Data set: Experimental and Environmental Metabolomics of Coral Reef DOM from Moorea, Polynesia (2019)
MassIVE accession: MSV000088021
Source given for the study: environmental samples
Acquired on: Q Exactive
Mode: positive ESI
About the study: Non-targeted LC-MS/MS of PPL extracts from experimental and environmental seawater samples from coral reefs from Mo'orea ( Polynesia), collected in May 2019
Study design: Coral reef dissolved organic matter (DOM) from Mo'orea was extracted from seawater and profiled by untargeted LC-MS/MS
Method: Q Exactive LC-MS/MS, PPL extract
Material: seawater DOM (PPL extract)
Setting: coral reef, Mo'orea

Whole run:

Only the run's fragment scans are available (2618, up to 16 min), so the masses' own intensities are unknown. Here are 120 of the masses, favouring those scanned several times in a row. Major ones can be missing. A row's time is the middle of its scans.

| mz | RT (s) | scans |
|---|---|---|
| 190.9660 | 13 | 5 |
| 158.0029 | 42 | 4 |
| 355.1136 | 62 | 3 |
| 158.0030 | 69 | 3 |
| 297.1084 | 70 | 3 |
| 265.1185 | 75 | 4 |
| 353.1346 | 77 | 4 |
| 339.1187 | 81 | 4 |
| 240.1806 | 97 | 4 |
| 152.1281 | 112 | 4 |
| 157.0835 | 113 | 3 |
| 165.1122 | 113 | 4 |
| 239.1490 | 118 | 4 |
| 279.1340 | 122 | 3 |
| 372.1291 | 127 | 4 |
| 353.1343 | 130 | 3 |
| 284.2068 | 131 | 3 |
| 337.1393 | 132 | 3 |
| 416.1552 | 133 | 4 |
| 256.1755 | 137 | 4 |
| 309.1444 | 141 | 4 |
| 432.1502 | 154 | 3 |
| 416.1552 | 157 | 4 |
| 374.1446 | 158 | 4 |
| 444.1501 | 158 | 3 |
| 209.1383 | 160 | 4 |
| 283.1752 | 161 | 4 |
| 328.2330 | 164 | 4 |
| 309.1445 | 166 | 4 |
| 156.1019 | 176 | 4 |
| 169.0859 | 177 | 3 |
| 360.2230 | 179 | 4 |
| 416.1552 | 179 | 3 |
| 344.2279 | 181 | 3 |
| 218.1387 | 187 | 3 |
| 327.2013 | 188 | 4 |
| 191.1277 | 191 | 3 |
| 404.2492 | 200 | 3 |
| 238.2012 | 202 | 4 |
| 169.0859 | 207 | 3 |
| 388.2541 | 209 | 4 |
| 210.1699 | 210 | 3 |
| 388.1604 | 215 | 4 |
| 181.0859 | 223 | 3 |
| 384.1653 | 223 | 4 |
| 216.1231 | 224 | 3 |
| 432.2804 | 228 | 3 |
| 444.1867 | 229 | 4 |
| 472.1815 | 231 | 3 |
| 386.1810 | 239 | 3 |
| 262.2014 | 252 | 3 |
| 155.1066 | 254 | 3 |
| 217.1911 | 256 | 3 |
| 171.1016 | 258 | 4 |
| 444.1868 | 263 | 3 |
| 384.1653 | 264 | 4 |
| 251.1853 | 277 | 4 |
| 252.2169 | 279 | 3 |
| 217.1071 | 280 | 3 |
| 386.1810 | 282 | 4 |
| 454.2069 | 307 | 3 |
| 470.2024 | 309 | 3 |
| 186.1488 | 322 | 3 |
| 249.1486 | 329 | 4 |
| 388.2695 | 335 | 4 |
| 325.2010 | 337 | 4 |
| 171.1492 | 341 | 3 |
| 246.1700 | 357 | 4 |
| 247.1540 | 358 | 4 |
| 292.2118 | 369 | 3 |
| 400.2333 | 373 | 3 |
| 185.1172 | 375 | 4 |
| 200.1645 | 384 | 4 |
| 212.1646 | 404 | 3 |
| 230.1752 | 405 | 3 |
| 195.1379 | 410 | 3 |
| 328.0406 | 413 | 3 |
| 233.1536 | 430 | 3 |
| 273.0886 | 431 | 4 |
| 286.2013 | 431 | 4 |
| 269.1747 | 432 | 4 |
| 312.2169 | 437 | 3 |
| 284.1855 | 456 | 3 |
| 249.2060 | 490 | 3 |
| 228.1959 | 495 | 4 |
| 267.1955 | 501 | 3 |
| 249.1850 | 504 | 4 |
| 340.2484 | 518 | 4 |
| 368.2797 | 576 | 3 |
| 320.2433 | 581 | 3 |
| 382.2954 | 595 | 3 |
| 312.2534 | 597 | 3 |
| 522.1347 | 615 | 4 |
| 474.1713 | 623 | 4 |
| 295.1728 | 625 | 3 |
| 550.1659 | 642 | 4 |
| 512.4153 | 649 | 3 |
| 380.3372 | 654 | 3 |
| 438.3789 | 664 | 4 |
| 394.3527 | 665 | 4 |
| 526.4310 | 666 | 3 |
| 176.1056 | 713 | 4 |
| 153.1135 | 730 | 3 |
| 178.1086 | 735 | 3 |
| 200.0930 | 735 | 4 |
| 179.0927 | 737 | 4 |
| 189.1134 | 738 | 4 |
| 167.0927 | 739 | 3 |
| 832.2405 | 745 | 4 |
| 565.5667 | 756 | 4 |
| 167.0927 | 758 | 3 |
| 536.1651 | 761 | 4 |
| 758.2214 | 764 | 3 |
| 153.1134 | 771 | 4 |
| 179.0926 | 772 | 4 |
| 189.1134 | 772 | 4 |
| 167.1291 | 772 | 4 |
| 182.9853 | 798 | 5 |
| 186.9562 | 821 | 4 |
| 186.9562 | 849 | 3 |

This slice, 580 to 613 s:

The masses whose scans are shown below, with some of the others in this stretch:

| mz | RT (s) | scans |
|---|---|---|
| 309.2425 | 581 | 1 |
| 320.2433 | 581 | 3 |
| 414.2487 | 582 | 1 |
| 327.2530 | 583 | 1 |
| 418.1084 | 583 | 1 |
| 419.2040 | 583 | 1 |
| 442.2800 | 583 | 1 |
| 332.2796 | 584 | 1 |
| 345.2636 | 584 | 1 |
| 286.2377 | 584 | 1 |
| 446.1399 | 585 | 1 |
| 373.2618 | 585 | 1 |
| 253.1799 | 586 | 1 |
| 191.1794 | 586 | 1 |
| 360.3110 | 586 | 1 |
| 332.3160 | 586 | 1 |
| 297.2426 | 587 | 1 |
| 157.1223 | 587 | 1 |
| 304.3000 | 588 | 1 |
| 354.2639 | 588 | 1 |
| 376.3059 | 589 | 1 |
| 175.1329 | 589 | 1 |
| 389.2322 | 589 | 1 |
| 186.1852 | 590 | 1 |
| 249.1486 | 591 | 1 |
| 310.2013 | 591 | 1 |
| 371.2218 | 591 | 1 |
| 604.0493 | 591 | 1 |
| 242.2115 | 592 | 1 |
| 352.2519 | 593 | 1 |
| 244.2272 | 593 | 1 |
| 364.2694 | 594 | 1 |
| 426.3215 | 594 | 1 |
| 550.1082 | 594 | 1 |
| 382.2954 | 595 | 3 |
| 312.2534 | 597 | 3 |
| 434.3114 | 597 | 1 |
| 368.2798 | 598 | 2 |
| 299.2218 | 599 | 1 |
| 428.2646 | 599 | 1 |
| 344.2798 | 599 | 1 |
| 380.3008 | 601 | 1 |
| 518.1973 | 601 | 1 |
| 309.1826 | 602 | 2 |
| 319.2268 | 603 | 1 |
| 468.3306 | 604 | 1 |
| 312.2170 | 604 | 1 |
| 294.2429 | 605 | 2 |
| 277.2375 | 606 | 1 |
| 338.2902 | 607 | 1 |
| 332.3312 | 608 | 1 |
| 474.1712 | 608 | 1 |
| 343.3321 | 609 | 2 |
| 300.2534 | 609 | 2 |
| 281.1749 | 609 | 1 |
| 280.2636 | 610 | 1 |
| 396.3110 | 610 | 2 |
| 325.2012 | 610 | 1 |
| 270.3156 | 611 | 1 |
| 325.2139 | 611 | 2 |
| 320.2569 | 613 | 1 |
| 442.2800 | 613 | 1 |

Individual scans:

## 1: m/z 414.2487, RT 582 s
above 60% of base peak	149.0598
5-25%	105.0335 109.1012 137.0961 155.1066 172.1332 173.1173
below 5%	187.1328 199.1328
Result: Ion formula C21H36NO7+; adduct and structure open.
Peak assignments: 105.0335: C7H5O+; 109.1012: C8H13+; 137.0961: C9H13O+; 149.0598: C9H9O2+; 155.1066: C9H15O2+; 172.1332: C9H18NO2+; 173.1173: C9H17O3+; 187.1328: C10H19O3+; 199.1328: C11H19O3+

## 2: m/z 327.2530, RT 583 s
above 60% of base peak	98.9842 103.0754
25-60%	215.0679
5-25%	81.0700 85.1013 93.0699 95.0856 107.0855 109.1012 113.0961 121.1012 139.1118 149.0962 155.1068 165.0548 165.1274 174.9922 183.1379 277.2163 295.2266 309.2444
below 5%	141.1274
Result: Likely formula C19H34O4 ([M+H]+, ion C19H35O4+). Class: Fatty Acyls.
Peak assignments: 81.0700: C6H9+; 85.1013: C6H13+; 93.0699: C7H9+; 95.0856: C7H11+; 103.0754: C5H11O2+; 107.0855: C8H11+; 109.1012: C8H13+; 113.0961: C7H13O+; 139.1118: C9H15O+ (C10H20O3 lost); 141.1274: C9H17O+ (C10H18O3 lost); 149.0962: C10H13O+; 155.1068: C9H15O2+ (C10H20O2 lost); 165.1274: C11H17O+ (C8H18O3 lost); 183.1379: C11H19O2+ (C8H16O2 lost); 277.2163: C18H29O2+; 295.2266: C18H31O3+ (CH4O lost)

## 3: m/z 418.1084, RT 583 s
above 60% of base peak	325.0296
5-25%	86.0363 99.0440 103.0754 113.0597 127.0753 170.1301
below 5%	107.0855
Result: Low-mass fragments fit 127.0753 C7H11O2+, 113.0597 C6H9O2+, 103.0754 C5H11O2+, 99.0440 C5H7O2+. Ranked ion formulas (unconfirmed): C11H26NNaO12P+ 0.08. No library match.

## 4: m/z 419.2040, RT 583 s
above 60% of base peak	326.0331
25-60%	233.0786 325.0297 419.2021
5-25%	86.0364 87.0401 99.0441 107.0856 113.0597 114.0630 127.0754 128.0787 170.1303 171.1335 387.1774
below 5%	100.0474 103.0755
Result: Ion formula probably C21H32NaO7+. Much of the strong signal is not assigned to this ion.

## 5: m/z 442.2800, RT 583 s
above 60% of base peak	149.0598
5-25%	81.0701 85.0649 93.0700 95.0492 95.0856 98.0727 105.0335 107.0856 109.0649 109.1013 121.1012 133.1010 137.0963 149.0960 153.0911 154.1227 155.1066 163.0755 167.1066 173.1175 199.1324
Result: Ion formula probably C23H40NO7+.
Peak assignments: 81.0701: C6H9+; 85.0649: C5H9O+; 93.0700: C7H9+; 95.0492: C6H7O+; 95.0856: C7H11+; 105.0335: C7H5O+; 107.0856: C8H11+; 109.0649: C7H9O+; 109.1013: C8H13+; 133.1010: C10H13+; 137.0963: C9H13O+; 149.0598: C9H9O2+; 149.0960: C10H13O+; 153.0911: C9H13O2+; 154.1227: C9H16NO+; 155.1066: C9H15O2+; 163.0755: C10H11O2+; 167.1066: C10H15O2+; 173.1175: C9H17O3+; 199.1324: C11H19O3+

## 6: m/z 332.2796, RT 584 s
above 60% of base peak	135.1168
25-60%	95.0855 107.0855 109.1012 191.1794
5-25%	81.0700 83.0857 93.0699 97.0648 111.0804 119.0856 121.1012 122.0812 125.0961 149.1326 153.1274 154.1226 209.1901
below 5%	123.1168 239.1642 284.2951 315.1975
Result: Likely formula C18H34O4 ([M+NH4]+, ion C18H38NO4+).
Structure candidates for C18H34O4 [M+NH4]+, most likely first: CC(C)CC(C)(C#CC(C)(CC(C)C)OCCO)OCCO, p=29%; other, p=71%
Peak assignments: 81.0700: C6H9+; 83.0857: C6H11+; 93.0699: C7H9+; 95.0855: C7H11+; 97.0648: C6H9O+; 107.0855: C8H11+; 109.1012: C8H13+; 111.0804: C7H11O+; 119.0856: C9H11+; 123.1168: C9H15+; 125.0961: C8H13O+; 135.1168: C10H15+; 149.1326: C11H17+; 153.1274: C10H17O+; 154.1226: C9H16NO+

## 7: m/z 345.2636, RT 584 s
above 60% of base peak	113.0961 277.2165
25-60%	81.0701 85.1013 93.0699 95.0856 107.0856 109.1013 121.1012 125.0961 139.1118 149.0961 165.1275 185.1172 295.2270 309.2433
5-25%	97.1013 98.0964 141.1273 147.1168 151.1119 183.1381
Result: A weak lead: FA 18:1;O3 methyl ester, C19H36O5, [M+H]+.
Peak assignments: 81.0701: C6H9+; 85.1013: C6H13+; 93.0699: C7H9+; 95.0856: C7H11+; 97.1013: C7H13+; 107.0856: C8H11+; 109.1013: C8H13+; 113.0961: C7H13O+; 125.0961: C8H13O+; 139.1118: C9H15O+; 141.1273: C9H17O+; 147.1168: C11H15+; 149.0961: C10H13O+; 151.1119: C10H15O+; 165.1275: C11H17O+; 183.1381: C11H19O2+ (C8H18O3 lost); 185.1172: C10H17O3+ (C9H20O2 lost); 277.2165: C18H29O2+; 295.2270: C18H31O3+; 309.2433: C19H33O3+ (2 H2O lost)

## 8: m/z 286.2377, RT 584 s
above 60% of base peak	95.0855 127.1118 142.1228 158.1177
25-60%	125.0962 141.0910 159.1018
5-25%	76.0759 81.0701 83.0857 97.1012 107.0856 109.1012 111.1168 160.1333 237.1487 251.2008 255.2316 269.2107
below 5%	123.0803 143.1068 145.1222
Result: Ion formula C16H32NO3+; adduct and structure open.
Peak assignments: 81.0701: C6H9+; 83.0857: C6H11+; 95.0855: C7H11+ (C9H21NO3 lost); 97.1012: C7H13+ (C9H19NO3 lost); 107.0856: C8H11+; 109.1012: C8H13+ (C8H19NO3 lost); 111.1168: C8H15+ (C8H17NO3 lost); 123.0803: C8H11O+; 125.0962: C8H13O+ (C8H19NO2 lost); 127.1118: C8H15O+ (C8H17NO2 lost); 141.0910: C8H13O2+ (C8H19NO lost); 143.1068: C8H15O2+ (C8H17NO lost); 145.1222: C8H17O2+ (C8H15NO lost); 158.1177: C8H16NO2+ (C8H16O lost); 159.1018: C8H15O3+ (C8H17N lost); 160.1333: C8H18NO2+ (C8H14O lost); 251.2008: C16H27O2+ (H2O + NH3 lost); 269.2107: C16H29O3+ (NH3 lost)

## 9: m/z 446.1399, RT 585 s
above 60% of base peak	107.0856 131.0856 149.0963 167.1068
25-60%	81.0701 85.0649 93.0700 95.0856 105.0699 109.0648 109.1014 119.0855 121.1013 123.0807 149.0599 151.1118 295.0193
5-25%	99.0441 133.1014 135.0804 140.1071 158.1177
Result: Low-mass fragments fit 167.1068 C10H15O2+, 158.1177 C8H16NO2+, 151.1118 C10H15O+, 149.0963 C10H13O+, 140.1071 C8H14NO+, 135.0804 C9H11O+, 133.1014 C10H13+, 131.0856 C10H11+, 123.0807 C8H11O+, 119.0855 C9H11+, 109.1014 C8H13+, 109.0648 C7H9O+, 107.0856 C8H11+, 105.0699 C8H9+, 99.0441 C5H7O2+, 95.0856 C7H11+, 93.0700 C7H9+, 85.0649 C5H9O+, 81.0701 C6H9+. Ranked ion formulas (unconfirmed): C17H24N3O11+ 0.24. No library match.

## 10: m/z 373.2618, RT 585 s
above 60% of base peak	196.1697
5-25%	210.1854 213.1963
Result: Ranked ion formulas (unconfirmed): C20H38ClN2O2+ 0.18. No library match.

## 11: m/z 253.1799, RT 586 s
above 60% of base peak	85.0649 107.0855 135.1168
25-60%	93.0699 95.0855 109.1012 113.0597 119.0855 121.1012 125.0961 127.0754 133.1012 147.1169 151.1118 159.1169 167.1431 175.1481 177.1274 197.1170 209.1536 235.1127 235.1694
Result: Likely formula C15H24O3 ([M+H]+, ion C15H25O3+).
Peak assignments: 85.0649: C5H9O+ (C10H16O2 lost); 93.0699: C7H9+ (C8H16O3 lost); 95.0855: C7H11+ (C8H14O3 lost); 107.0855: C8H11+ (C7H14O3 lost); 109.1012: C8H13+ (C7H12O3 lost); 113.0597: C6H9O2+ (C9H16O lost); 119.0855: C9H11+ (C6H14O3 lost); 125.0961: C8H13O+ (C7H12O2 lost); 127.0754: C7H11O2+ (C8H14O lost); 133.1012: C10H13+ (C5H12O3 lost); 135.1168: C10H15+ (C5H10O3 lost); 147.1169: C11H15+ (C4H10O3 lost); 151.1118: C10H15O+ (C5H10O2 lost); 159.1169: C12H15+; 167.1431: C11H19O+ (C4H6O2 lost); 175.1481: C13H19+ (C2H6O3 lost); 177.1274: C12H17O+ (C3H8O2 lost); 197.1170: C11H17O3+ (C4H8 lost); 209.1536: C13H21O2+ (C2H4O lost); 235.1694: C15H23O2+ (H2O lost)

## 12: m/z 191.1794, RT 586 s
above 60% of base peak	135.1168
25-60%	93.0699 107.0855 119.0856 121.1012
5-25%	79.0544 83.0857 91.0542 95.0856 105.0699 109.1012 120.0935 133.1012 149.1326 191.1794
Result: Ion formula C14H23+; adduct and structure open. Possibly formed in the source.
Peak assignments: 79.0544: C6H7+ (C8H16 lost); 83.0857: C6H11+ (C8H12 lost); 91.0542: C7H7+ (C7H16 lost); 93.0699: C7H9+ (C7H14 lost); 95.0856: C7H11+ (C7H12 lost); 105.0699: C8H9+ (C6H14 lost); 107.0855: C8H11+ (C6H12 lost); 109.1012: C8H13+ (C6H10 lost); 119.0856: C9H11+ (C5H12 lost); 133.1012: C10H13+ (C4H10 lost); 135.1168: C10H15+ (C4H8 lost); 149.1326: C11H17+ (C3H6 lost); 191.1794: C14H23+ precursor

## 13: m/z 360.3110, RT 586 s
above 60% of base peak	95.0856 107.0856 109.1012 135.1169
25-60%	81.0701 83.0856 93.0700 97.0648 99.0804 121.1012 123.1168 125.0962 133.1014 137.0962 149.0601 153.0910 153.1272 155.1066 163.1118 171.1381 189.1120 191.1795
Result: Ion formula C20H42NO4+; adduct and structure open.
Peak assignments: 81.0701: C6H9+; 83.0856: C6H11+; 93.0700: C7H9+; 95.0856: C7H11+; 97.0648: C6H9O+; 99.0804: C6H11O+; 107.0856: C8H11+; 109.1012: C8H13+; 123.1168: C9H15+; 125.0962: C8H13O+; 133.1014: C10H13+; 135.1169: C10H15+; 137.0962: C9H13O+; 153.0910: C9H13O2+; 153.1272: C10H17O+; 155.1066: C9H15O2+; 163.1118: C11H15O+; 171.1381: C10H19O2+ (C10H23NO2 lost); 189.1120: C9H17O4+ (C11H25N lost); 191.1795: C14H23+

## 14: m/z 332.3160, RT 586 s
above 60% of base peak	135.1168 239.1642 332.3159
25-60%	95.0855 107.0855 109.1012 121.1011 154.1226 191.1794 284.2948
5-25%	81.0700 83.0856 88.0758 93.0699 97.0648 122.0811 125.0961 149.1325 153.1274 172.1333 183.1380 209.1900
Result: Ion formula probably C19H42NO3+. A better scan would help confirm this.
Peak assignments: 81.0700: C6H9+; 83.0856: C6H11+; 88.0758: C4H10NO+; 93.0699: C7H9+; 95.0855: C7H11+; 97.0648: C6H9O+; 107.0855: C8H11+; 109.1012: C8H13+; 122.0811: C4H12NO3+; 125.0961: C8H13O+; 135.1168: C10H15+; 149.1325: C11H17+; 153.1274: C10H17O+; 154.1226: C9H16NO+; 172.1333: C9H18NO2+; 284.2948: C18H38NO+ (CH4O2 lost); 332.3159: C19H42NO3+ precursor

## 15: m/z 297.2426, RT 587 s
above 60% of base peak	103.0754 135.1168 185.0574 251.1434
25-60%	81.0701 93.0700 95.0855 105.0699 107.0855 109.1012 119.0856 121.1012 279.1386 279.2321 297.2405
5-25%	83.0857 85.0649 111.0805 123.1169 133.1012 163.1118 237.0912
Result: Ion formula C18H33O3+; adduct and structure open.
Peak assignments: 81.0701: C6H9+; 83.0857: C6H11+; 85.0649: C5H9O+; 93.0700: C7H9+; 95.0855: C7H11+; 103.0754: C5H11O2+ (C13H22O lost); 105.0699: C8H9+; 107.0855: C8H11+ (C10H22O3 lost); 109.1012: C8H13+ (C10H20O3 lost); 111.0805: C7H11O+ (C11H22O2 lost); 119.0856: C9H11+; 123.1169: C9H15+ (C9H18O3 lost); 133.1012: C10H13+; 135.1168: C10H15+ (C8H18O3 lost); 163.1118: C11H15O+; 279.2321: C18H31O2+ (H2O lost); 297.2405: C18H33O3+ precursor

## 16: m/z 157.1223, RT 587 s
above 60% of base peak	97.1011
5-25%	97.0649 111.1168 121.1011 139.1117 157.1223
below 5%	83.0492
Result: Likely formula C9H16O2 ([M+H]+, ion C9H17O2+). Class: Lactones.
Structure candidates for C9H16O2 [M+H]+, most likely first: 3-Methyl-4-octanolide, CCCCC1OC(=O)CC1C, p=15%; 4,4-dimethyl-5-propan-2-yloxolan-2-one, CC(C)C1OC(=O)CC1(C)C, p=6%; 4-butyl-4-methyloxolan-2-one, CCCCC1(C)COC(=O)C1, p=5%; other, p=74%
Peak assignments: 83.0492: C5H7O+ (C4H10O lost); 97.0649: C6H9O+ (C3H8O lost); 97.1011: C7H13+ (C2H4O2 lost); 111.1168: C8H15+ (CH2O2 lost); 139.1117: C9H15O+ (H2O lost); 157.1223: C9H17O2+ precursor

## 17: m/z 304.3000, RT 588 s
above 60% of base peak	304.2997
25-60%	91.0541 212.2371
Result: [M]+ of C21H38N: Benzododecinium, CCCCCCCCCCCC[N+](C)(C)Cc1ccccc1, or an isomer much like it. Class: Benzene and substituted derivatives.
Peak assignments: 91.0541: C7H7+; 212.2371: C14H30N+ (C7H8 lost); 304.2997: C21H38N+ precursor

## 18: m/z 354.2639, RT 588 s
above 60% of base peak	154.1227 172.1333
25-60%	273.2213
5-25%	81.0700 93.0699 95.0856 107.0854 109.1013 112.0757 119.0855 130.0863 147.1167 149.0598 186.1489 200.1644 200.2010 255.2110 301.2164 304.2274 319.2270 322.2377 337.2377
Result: Ion formula C20H36NO4+; adduct and structure open.
Peak assignments: 81.0700: C6H9+; 93.0699: C7H9+; 95.0856: C7H11+; 107.0854: C8H11+; 109.1013: C8H13+; 119.0855: C9H11+; 147.1167: C11H15+; 149.0598: C9H9O2+; 154.1227: C9H16NO+; 172.1333: C9H18NO2+ (C11H18O2 lost); 186.1489: C10H20NO2+ (C10H16O2 lost); 200.1644: C11H22NO2+ (C9H14O2 lost); 200.2010: C12H26NO+ (C8H10O3 lost); 255.2110: C19H27+; 273.2213: C19H29O+; 301.2164: C20H29O2+ (2 H2O + NH3 lost); 304.2274: C19H30NO2+; 319.2270: C20H31O3+ (H2O + NH3 lost); 322.2377: C19H32NO3+ (CH4O lost); 337.2377: C20H33O4+ (NH3 lost)

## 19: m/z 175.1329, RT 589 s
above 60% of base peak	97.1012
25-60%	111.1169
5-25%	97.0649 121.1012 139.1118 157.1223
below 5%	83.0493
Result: Likely formula C9H18O3 ([M+H]+, ion C9H19O3+).
Structure candidates for C9H18O3 [M+H]+, most likely first: Nonanoic acid, 3-hydroxy-, (S)-, CCCCCCC(O)CC(=O)O, p=6%; 3-hydroxy-4-methyloctanoic acid, CCCCC(C)C(O)CC(=O)O, p=5%; other, p=89%
Peak assignments: 83.0493: C5H7O+; 97.0649: C6H9O+; 97.1012: C7H13+ (C2H6O3 lost); 111.1169: C8H15+ (CH2O2 + H2O lost); 139.1118: C9H15O+ (2 H2O lost); 157.1223: C9H17O2+ (H2O lost)

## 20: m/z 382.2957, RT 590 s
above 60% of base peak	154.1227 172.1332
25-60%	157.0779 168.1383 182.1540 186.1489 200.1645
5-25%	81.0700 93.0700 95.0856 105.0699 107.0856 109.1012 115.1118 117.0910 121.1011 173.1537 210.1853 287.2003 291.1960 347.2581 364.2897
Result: Ion formula C22H40NO4+; adduct and structure open.
Peak assignments: 81.0700: C6H9+; 93.0700: C7H9+; 95.0856: C7H11+; 105.0699: C8H9+; 107.0856: C8H11+; 109.1012: C8H13+; 115.1118: C7H15O+; 117.0910: C6H13O2+; 154.1227: C9H16NO+; 168.1383: C10H18NO+; 172.1332: C9H18NO2+; 173.1537: C10H21O2+; 182.1540: C11H20NO+; 186.1489: C10H20NO2+ (C12H20O2 lost); 200.1645: C11H22NO2+ (C11H18O2 lost); 210.1853: C13H24NO+ (C9H16O3 lost); 287.2003: C19H27O2+; 347.2581: C22H35O3+ (H2O + NH3 lost)

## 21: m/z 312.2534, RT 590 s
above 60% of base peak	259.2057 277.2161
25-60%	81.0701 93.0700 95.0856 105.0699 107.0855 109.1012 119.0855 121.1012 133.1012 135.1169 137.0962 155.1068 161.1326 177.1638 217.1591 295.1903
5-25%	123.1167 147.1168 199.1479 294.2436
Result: Ion formula C18H34NO3+; adduct and structure open.
Peak assignments: 81.0701: C6H9+; 93.0700: C7H9+; 95.0856: C7H11+; 105.0699: C8H9+; 107.0855: C8H11+; 109.1012: C8H13+; 119.0855: C9H11+; 123.1167: C9H15+ (C9H19NO3 lost); 133.1012: C10H13+; 135.1169: C10H15+ (C8H19NO3 lost); 137.0962: C9H13O+ (C9H21NO2 lost); 147.1168: C11H15+; 155.1068: C9H15O2+ (C9H19NO lost); 161.1326: C12H17+; 177.1638: C13H21+ (C5H13NO3 lost); 199.1479: C15H19+; 217.1591: C15H21O+; 259.2057: C18H27O+ (2 H2O + NH3 lost); 277.2161: C18H29O2+ (H2O + NH3 lost); 294.2436: C18H32NO2+ (H2O lost)

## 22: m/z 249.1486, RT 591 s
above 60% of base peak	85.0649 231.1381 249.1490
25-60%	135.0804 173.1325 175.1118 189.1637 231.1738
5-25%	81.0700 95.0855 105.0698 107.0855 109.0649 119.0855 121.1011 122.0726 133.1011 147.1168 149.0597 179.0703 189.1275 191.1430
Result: Ion formula C15H21O3+; adduct and structure open.
Peak assignments: 81.0700: C6H9+ (C9H12O3 lost); 85.0649: C5H9O+ (C10H12O2 lost); 95.0855: C7H11+ (C8H10O3 lost); 105.0698: C8H9+ (C7H12O3 lost); 107.0855: C8H11+ (C7H10O3 lost); 109.0649: C7H9O+ (C8H12O2 lost); 119.0855: C9H11+ (C6H10O3 lost); 122.0726: C8H10O+•; 133.1011: C10H13+ (C5H8O3 lost); 135.0804: C9H11O+ (C6H10O2 lost); 147.1168: C11H15+ (C4H6O3 lost); 149.0597: C9H9O2+ (C6H12O lost); 173.1325: C13H17+ (C2H4O3 lost); 175.1118: C12H15O+ (C3H6O2 lost); 179.0703: C10H11O3+ (C5H10 lost); 189.1275: C13H17O+ (C2H4O2 lost); 191.1430: C13H19O+ (C2H2O2 lost); 231.1381: C15H19O2+ (H2O lost); 249.1490: C15H21O3+ precursor

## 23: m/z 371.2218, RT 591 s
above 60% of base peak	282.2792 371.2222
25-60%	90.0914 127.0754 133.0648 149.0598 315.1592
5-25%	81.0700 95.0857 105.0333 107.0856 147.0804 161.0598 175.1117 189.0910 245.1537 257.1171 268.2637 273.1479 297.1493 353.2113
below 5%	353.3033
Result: Ion formula probably C23H31O4+.
Peak assignments: 81.0700: C6H9+; 95.0857: C7H11+; 105.0333: C7H5O+; 107.0856: C8H11+; 127.0754: C7H11O2+; 133.0648: C9H9O+; 147.0804: C10H11O+; 149.0598: C9H9O2+; 161.0598: C10H9O2+; 175.1117: C12H15O+ (C11H16O3 lost); 189.0910: C12H13O2+ (C11H18O2 lost); 245.1537: C16H21O2+ (C7H10O2 lost); 257.1171: C16H17O3+ (C7H14O lost); 273.1479: C17H21O3+ (C6H10O lost); 297.1493: C19H21O3+ (C4H10O lost); 315.1592: C19H23O4+ (C4H8 lost); 353.2113: C23H29O3+ (H2O lost); 371.2222: C23H31O4+ precursor

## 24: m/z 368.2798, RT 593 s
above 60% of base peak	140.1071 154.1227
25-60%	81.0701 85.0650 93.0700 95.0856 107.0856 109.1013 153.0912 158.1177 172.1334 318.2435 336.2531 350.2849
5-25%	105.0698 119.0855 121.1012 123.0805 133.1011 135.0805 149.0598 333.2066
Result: Ion formula C21H38NO4+; adduct and structure open.
Peak assignments: 81.0701: C6H9+; 85.0650: C5H9O+; 93.0700: C7H9+; 95.0856: C7H11+; 105.0698: C8H9+; 107.0856: C8H11+; 109.1013: C8H13+; 119.0855: C9H11+; 123.0805: C8H11O+; 133.1011: C10H13+; 135.0805: C9H11O+; 149.0598: C9H9O2+; 153.0912: C9H13O2+; 154.1227: C9H16NO+; 158.1177: C8H16NO2+; 172.1334: C9H18NO2+ (C12H20O2 lost); 318.2435: C20H32NO2+; 336.2531: C20H34NO3+ (CH4O lost)

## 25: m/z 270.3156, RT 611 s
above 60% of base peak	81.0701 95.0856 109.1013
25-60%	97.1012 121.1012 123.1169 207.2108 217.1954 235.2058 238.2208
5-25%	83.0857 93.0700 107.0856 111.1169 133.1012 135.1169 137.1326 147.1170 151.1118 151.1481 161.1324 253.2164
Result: Ranked ion formulas (unconfirmed): C18H40N+ 0.30. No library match.

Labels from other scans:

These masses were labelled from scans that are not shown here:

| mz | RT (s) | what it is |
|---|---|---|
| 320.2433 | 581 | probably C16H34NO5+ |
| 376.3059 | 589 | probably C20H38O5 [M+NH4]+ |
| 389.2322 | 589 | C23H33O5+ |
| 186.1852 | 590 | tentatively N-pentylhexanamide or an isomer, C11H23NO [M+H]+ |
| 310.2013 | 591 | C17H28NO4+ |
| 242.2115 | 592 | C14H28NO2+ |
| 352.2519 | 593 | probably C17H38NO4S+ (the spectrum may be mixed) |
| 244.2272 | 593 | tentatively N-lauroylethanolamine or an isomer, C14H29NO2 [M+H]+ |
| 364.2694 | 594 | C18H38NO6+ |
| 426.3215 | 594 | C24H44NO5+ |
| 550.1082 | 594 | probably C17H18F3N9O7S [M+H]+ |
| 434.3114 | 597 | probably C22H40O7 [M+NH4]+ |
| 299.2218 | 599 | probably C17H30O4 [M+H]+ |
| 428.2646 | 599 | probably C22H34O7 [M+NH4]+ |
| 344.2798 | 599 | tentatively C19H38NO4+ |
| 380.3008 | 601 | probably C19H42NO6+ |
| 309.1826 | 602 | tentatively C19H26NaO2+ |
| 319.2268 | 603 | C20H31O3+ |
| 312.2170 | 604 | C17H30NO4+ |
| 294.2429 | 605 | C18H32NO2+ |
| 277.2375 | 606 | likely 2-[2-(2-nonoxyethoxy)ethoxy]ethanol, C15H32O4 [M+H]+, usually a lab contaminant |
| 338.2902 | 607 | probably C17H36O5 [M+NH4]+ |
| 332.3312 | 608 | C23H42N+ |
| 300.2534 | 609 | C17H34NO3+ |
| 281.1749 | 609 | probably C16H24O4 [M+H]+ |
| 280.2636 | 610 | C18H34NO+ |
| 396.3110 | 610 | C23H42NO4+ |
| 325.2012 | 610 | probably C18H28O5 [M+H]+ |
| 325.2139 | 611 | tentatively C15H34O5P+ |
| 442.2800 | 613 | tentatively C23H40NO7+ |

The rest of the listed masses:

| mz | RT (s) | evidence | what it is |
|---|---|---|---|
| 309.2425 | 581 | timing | probably [M+H-2H2O]+ of the molecule that gives 345.2636 (tentatively FA 18:1;O3 methyl ester) |
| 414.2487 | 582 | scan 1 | C21H36NO7+ |
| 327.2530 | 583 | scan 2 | probably C19H34O4 [M+H]+ |
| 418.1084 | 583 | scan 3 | unknown |
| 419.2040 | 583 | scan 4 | tentatively C21H32NaO7+ (the spectrum may be mixed) |
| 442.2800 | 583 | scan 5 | tentatively C23H40NO7+ |
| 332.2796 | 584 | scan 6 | probably C18H34O4 [M+NH4]+ |
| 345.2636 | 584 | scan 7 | tentatively FA 18:1;O3 methyl ester, C19H36O5 [M+H]+ |
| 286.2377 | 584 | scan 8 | C16H32NO3+ |
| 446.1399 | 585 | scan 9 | unknown |
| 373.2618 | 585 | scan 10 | unknown |
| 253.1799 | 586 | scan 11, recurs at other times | probably C15H24O3 [M+H]+ (perhaps background, or a peak's tail) |
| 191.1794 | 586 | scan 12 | C14H23+ |
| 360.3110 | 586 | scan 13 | C20H42NO4+ |
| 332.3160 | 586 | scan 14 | tentatively C19H42NO3+ |
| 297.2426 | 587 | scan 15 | C18H33O3+ |
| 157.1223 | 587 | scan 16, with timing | probably [M+H-H2O]+ of the molecule that gives 175.1329 (C9H18O3) |
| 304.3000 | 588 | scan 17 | Benzododecinium or an isomer, C21H38N [M]+, usually a lab contaminant |
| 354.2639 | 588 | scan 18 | C20H36NO4+ |
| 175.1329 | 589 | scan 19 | probably C9H18O3 [M+H]+ |
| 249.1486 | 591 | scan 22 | C15H21O3+ |
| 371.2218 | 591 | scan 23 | tentatively C23H31O4+ |
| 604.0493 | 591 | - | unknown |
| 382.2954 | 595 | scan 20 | C22H40NO4+ |
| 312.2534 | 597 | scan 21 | C18H34NO3+ |
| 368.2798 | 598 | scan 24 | C21H38NO4+ |
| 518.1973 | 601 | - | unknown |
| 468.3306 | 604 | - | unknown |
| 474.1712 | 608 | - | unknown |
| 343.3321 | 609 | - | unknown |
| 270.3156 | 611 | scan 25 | unknown |
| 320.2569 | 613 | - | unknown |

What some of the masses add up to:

- At 584 s, 2 masses probably come from one molecule, tentatively FA 18:1;O3 methyl ester (C19H36O5): 345.2636 [M+H]+ and 309.2425 [M+H-2H2O]+.
- At 589 s, 2 masses probably come from one molecule, C9H18O3: 175.1329 [M+H]+ and 157.1223 [M+H-H2O]+.